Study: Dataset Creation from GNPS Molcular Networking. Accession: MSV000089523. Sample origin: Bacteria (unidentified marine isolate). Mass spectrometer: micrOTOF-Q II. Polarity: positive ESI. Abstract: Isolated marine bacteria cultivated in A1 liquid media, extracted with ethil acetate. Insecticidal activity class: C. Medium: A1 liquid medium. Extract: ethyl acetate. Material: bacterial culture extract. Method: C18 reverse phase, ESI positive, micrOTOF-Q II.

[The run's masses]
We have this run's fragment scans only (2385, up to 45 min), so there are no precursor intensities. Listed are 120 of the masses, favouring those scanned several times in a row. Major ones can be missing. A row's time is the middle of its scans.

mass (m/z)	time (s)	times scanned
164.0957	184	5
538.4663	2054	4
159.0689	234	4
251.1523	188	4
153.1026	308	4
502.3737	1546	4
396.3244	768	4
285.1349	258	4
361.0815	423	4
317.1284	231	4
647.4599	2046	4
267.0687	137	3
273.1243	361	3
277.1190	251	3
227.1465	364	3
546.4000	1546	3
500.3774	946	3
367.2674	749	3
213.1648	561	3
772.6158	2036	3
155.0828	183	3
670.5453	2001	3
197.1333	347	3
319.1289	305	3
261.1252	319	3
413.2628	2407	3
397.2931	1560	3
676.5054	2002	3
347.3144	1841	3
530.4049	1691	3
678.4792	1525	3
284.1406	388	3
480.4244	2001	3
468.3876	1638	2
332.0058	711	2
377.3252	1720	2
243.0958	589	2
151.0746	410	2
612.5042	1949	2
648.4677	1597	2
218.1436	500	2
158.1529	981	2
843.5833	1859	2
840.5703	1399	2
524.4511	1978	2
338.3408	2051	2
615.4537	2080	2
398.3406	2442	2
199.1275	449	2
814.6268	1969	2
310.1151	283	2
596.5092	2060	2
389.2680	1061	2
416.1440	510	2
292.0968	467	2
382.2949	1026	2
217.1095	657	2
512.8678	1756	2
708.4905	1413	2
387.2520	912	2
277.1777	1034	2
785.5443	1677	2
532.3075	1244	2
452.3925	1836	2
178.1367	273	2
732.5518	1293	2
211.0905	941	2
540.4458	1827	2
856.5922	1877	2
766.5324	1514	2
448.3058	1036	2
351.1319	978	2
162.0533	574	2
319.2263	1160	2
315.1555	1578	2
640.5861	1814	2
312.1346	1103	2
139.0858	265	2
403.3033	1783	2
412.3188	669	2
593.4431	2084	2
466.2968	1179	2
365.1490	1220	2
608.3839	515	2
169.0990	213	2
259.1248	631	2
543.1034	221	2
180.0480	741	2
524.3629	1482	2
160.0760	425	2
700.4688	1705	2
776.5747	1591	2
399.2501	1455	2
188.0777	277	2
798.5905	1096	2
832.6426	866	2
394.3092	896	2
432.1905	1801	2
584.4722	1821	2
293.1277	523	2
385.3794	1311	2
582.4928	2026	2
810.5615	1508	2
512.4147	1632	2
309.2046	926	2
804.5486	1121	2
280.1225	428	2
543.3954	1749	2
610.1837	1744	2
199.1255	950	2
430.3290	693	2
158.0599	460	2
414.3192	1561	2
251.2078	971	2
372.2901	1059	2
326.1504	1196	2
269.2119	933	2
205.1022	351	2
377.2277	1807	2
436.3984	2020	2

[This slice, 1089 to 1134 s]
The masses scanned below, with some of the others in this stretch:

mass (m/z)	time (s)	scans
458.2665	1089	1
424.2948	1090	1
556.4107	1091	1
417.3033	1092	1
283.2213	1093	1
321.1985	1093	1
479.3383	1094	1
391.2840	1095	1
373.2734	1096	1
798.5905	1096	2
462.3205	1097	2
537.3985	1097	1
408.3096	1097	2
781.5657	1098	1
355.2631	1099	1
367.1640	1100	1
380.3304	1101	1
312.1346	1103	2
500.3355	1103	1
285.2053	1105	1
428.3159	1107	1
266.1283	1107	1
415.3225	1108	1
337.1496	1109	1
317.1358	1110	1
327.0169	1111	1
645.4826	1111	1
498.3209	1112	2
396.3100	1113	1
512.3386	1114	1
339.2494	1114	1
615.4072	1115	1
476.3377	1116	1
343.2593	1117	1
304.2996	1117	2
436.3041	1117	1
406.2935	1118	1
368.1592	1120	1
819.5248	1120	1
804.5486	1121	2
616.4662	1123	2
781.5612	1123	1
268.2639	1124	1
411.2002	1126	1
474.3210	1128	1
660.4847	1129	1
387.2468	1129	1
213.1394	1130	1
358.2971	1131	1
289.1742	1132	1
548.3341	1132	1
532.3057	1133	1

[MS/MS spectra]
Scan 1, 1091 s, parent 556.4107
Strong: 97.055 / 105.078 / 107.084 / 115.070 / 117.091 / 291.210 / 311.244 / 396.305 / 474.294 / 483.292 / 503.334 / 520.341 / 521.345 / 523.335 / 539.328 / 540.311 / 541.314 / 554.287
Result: Fragments with one fitting formula: 117.091 C6H13O2+.

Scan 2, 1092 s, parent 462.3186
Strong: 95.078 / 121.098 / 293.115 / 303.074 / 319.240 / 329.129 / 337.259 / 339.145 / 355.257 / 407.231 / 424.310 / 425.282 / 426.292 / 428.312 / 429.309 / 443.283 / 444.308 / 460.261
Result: Best ion formula, uncertain: C27H44NO5+. A better scan would help confirm this.

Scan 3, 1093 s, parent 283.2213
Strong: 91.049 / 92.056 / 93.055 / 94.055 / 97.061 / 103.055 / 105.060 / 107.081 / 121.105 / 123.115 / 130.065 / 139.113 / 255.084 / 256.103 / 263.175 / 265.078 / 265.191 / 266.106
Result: Fragments with one fitting formula: 107.081 C3H11N2O2+.

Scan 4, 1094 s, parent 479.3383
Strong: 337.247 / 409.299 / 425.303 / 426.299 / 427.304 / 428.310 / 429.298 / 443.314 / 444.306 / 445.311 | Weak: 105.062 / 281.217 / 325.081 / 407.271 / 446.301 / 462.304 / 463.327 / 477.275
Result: Mass differences fit 2 H2O to 443.314, 3 H2O to 425.303.

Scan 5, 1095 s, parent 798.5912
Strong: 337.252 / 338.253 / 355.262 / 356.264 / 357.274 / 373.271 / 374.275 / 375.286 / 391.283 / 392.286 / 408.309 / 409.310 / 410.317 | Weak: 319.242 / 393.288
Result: Best ion formula, uncertain: C48H80NO8+. This ion alone may not settle the call. Estimated probability 0.80.
Assigned peaks:
319.242 C24H31+
337.252 C24H33O+
355.262 C24H35O2+
373.271 C24H37O3+
375.286 C24H39O3+
391.283 C24H39O4+
408.309 C24H42NO4+
410.317 C28H42O2+•

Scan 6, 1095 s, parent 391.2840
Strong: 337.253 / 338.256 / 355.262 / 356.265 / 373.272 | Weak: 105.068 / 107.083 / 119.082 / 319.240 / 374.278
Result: Composition C24H39O4+; not identified further. Estimated probability 1.00. Likely class: Steroids and steroid derivatives. May be an in-source fragment.
Assigned peaks:
105.068 C8H9+
319.240 C24H31+
337.253 C24H33O+
355.262 C24H35O2+
373.272 C24H37O3+

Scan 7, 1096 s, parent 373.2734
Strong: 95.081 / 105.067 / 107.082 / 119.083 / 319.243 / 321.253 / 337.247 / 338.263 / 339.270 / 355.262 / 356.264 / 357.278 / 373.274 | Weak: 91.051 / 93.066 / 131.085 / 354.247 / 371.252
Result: Best ion formula, uncertain: C24H37O3+. May be an in-source fragment.

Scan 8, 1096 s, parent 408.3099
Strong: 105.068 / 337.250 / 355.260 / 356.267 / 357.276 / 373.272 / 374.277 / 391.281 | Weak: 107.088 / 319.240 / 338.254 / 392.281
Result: C24H42NO4+; most likely C24H38O4 as [M+NH4]+. No structure assigned. Estimated probability 0.99. Likely class: Steroids and steroid derivatives.
Assigned peaks:
319.240 C24H31+
337.250 C24H33O+
355.260 C24H35O2+
356.267 C24H36O2+•
373.272 C24H37O3+
391.281 C24H39O4+

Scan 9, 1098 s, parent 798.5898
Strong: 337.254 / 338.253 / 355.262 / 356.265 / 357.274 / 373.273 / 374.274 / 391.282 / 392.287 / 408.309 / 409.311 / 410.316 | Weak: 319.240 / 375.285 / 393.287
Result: Appears at about the same time as scan 8, and the two masses fit one molecule, C24H38O4, as [M+NH4]+ there and [2M+NH4]+ here. That would make the ion C48H80NO8+.
Assigned peaks:
319.240 C24H31+
338.253 C16H36NO6+
355.262 C24H35O2+
373.273 C24H37O3+
375.285 C24H39O3+
391.282 C24H39O4+
408.309 C24H42NO4+

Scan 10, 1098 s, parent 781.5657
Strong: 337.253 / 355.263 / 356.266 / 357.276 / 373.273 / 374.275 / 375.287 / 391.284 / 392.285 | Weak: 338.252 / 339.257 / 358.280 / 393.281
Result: Composition C48H77O8+; not identified further. Estimated probability 1.00. Likely class: Steroids and steroid derivatives.
Assigned peaks:
337.253 C24H33O+
355.263 C24H35O2+
357.276 C24H37O2+
373.273 C24H37O3+
375.287 C24H39O3+
391.284 C24H39O4+
393.281 C20H41O7+

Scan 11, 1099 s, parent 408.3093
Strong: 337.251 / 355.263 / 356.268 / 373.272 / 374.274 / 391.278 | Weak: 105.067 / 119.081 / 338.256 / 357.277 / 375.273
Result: C24H42NO4+; most likely C24H38O4 as [M+NH4]+. No structure assigned. Estimated probability 0.99. Likely class: Steroids and steroid derivatives.
Assigned peaks:
337.251 C24H33O+
355.263 C24H35O2+
373.272 C24H37O3+

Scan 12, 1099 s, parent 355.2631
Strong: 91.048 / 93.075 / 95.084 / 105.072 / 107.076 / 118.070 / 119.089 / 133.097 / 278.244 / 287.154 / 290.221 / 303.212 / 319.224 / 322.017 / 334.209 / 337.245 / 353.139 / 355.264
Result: Best ion formula, uncertain: C24H35O2+. May be an in-source fragment. Much of the strong signal is not assigned to this ion.

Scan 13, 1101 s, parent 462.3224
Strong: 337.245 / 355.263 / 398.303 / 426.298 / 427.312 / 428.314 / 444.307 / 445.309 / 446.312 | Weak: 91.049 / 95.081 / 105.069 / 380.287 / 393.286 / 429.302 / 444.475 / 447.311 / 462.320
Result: C27H44NO5+; most likely C27H43NO5 as [M+H]+. No structure assigned. Estimated probability 0.85.
Candidates for C27H43NO5 [M+H]+, with the chance of each:
COC(=O)CNC(=O)CCC(C)C1CCC2C3C(O)CC4CC(=O)CCC4(C)C3CCC12C, p=0.34
COC(=O)CNC(=O)CCC(C)C1CCC2C3CCC4CC(=O)CCC4(C)C3CC(O)C12C (in silico), p=0.03
something else, p=0.63
Assigned peaks:
105.069 C8H9+
355.263 C24H35O2+
398.303 C26H40NO2+
426.298 C27H40NO3+
444.307 C27H42NO4+
462.320 C27H44NO5+ precursor

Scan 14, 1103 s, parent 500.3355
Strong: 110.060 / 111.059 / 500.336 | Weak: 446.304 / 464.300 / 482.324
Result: C30H46NO5+; most likely C30H45NO5 as [M+H]+. No structure assigned. Estimated probability 0.96. Likely class: Steroids and steroid derivatives.
Assigned peaks:
110.060 C6H8NO+
446.304 C30H40NO2+
482.324 C30H44NO4+
500.336 C30H46NO5+ precursor

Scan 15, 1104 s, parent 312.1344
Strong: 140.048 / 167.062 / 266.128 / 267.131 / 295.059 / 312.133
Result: C17H18N3O3+; most likely C17H17N3O3 as [M+H]+. No structure assigned. Estimated probability 1.00.
Candidates for C17H17N3O3 [M+H]+, with the chance of each:
CC(C)C(NC(=O)c1cc2c(cn1)[nH]c1ccccc12)C(=O)O, p=0.46
something else, p=0.54
Assigned peaks:
140.048 C10H6N+
266.128 C16H16N3O+
312.133 C17H18N3O3+ precursor

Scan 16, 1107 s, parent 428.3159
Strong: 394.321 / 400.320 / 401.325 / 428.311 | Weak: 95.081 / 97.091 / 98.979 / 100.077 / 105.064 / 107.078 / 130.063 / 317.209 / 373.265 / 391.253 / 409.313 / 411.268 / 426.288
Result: Best ion formula, uncertain: C27H42NO3+. Estimated probability 0.83.
Assigned peaks:
317.209 C20H29O3+
400.320 C26H42NO2+
428.311 C27H42NO3+ precursor

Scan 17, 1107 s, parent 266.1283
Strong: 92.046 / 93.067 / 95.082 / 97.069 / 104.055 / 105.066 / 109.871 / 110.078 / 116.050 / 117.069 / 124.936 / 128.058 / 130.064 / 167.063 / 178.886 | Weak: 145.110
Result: Fragments with one fitting formula: 130.064 C9H8N+, 116.050 C8H6N+.

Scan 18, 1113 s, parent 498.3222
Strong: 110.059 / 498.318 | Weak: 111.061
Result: Best ion formula, uncertain: C28H45NNaO5+. This ion alone may not settle the call. Estimated probability 0.65.
Assigned peaks:
110.059 C6H8NO+
498.318 C28H45NNaO5+ precursor

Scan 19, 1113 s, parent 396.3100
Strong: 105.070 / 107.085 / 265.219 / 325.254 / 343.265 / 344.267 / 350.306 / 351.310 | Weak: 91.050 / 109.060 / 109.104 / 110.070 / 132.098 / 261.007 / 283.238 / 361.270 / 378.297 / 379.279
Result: Fragments with one fitting formula: 107.085 C8H11+, 105.070 C8H9+.

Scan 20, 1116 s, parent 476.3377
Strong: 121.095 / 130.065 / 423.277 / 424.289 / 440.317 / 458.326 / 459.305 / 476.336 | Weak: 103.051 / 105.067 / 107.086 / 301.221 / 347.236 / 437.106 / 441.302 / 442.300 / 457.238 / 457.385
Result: Best ion formula, uncertain: C28H46NO5+.

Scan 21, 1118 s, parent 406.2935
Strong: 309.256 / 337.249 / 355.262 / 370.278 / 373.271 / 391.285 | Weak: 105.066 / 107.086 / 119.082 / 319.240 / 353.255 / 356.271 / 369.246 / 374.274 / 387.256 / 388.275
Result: Composition C24H40NO4+; not identified further.

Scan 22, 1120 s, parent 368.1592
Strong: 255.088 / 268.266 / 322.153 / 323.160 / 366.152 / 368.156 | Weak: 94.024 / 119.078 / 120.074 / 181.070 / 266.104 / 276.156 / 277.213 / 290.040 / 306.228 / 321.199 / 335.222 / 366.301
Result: C20H22N3O4+; most likely C20H21N3O4 as [M+H]+. No structure assigned. Estimated probability 0.79.
Candidates for C20H21N3O4 [M+H]+, with the chance of each:
Neocitrullamon, NC(CCCN1C(=O)NC(c2ccccc2)(c2ccccc2)C1=O)C(=O)O, p=0.49
something else, p=0.51
Assigned peaks:
255.088 C15H13NO3+•
322.153 C19H20N3O2+
323.160 C19H21N3O2+•
368.156 C20H22N3O4+ precursor

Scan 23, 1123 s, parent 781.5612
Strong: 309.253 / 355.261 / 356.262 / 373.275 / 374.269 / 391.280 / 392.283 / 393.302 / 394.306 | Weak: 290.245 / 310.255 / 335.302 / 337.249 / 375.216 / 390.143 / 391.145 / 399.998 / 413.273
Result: Best ion formula, uncertain: C48H77O8+.

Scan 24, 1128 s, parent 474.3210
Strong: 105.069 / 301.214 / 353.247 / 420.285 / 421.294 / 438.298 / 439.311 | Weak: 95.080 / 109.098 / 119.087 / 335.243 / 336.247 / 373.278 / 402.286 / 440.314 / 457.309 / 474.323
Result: Mass differences fit 2 H2O to 438.298, 3 H2O to 420.285. Fragments with one fitting formula: 105.069 C8H9+.

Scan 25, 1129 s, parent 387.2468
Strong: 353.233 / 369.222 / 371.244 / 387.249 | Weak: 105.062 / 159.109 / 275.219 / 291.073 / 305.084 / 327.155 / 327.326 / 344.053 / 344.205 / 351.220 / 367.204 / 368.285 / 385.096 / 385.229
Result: Unassigned.

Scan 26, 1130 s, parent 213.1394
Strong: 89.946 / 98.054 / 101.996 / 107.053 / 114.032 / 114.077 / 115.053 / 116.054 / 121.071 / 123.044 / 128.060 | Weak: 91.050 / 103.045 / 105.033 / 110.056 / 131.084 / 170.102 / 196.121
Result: Best ion formula, uncertain: C14H17N2+. Estimated probability 0.64.
Candidates for C14H16N2 [M+H]+, with the chance of each:
napamezole, C1=C(CC2=NCCN2)CCc2ccccc21, p=0.26
something else, p=0.74
Assigned peaks:
115.053 C9H7+
128.060 C10H8+•
131.084 C10H11+

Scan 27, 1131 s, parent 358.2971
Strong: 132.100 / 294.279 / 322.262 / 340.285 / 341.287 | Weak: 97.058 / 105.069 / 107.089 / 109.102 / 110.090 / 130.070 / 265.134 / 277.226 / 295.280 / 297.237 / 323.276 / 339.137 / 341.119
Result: Best ion formula, uncertain: C20H40NO4+. Estimated probability 0.84.
Assigned peaks:
105.069 C8H9+
109.102 C8H13+
294.279 C19H36NO+
340.285 C20H38NO3+

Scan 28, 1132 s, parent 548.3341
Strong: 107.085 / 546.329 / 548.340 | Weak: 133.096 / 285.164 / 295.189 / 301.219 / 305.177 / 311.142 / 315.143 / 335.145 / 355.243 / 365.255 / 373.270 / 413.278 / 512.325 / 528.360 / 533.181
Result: Fragments with one fitting formula: 133.096 C5H13N2O2+, 107.085 C8H11+.

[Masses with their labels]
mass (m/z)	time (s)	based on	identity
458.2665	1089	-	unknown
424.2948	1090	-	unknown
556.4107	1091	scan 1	unknown
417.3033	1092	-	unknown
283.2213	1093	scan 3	unknown
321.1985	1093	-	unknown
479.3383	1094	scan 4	unknown
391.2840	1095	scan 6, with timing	probably [M+H]+ of the molecule that gives 408.3096 (C24H38O4)
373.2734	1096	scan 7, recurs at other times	tentatively C24H37O3+ (perhaps background, or a peak's tail)
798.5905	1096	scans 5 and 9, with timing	probably [2M+NH4]+ of the molecule that gives 408.3096 (C24H38O4)
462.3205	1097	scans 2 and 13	probably C27H43NO5 [M+H]+
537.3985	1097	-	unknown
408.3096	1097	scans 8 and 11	probably C24H38O4 [M+NH4]+
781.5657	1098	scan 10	C48H77O8+
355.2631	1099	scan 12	tentatively C24H35O2+ (the spectrum may be mixed)
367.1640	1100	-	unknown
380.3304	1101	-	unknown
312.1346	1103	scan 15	probably C17H17N3O3 [M+H]+
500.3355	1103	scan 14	probably C30H45NO5 [M+H]+
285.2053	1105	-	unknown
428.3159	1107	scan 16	tentatively C27H42NO3+
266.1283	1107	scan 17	unknown
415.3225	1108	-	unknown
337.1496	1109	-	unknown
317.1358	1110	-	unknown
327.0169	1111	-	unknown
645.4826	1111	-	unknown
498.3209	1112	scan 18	tentatively C28H45NNaO5+
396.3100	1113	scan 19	unknown
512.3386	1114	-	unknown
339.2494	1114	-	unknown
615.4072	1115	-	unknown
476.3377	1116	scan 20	tentatively C28H46NO5+
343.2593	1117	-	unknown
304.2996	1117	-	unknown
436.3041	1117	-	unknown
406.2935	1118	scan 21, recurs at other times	probably C24H40NO4+ (perhaps background, or a peak's tail)
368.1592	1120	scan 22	probably C20H21N3O4 [M+H]+
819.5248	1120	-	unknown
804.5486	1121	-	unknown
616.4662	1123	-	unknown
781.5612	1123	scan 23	tentatively C48H77O8+
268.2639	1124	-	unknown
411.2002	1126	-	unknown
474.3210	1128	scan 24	unknown
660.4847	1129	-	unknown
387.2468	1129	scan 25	unknown
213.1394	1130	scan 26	tentatively C14H17N2+
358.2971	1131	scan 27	tentatively C20H40NO4+
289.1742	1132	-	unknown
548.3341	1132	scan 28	unknown
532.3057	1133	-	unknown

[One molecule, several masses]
- At 1097 s, 3 masses probably come from one molecule, C24H38O4: 408.3096 [M+NH4]+, 391.2840 [M+H]+ and 798.5905 [2M+NH4]+.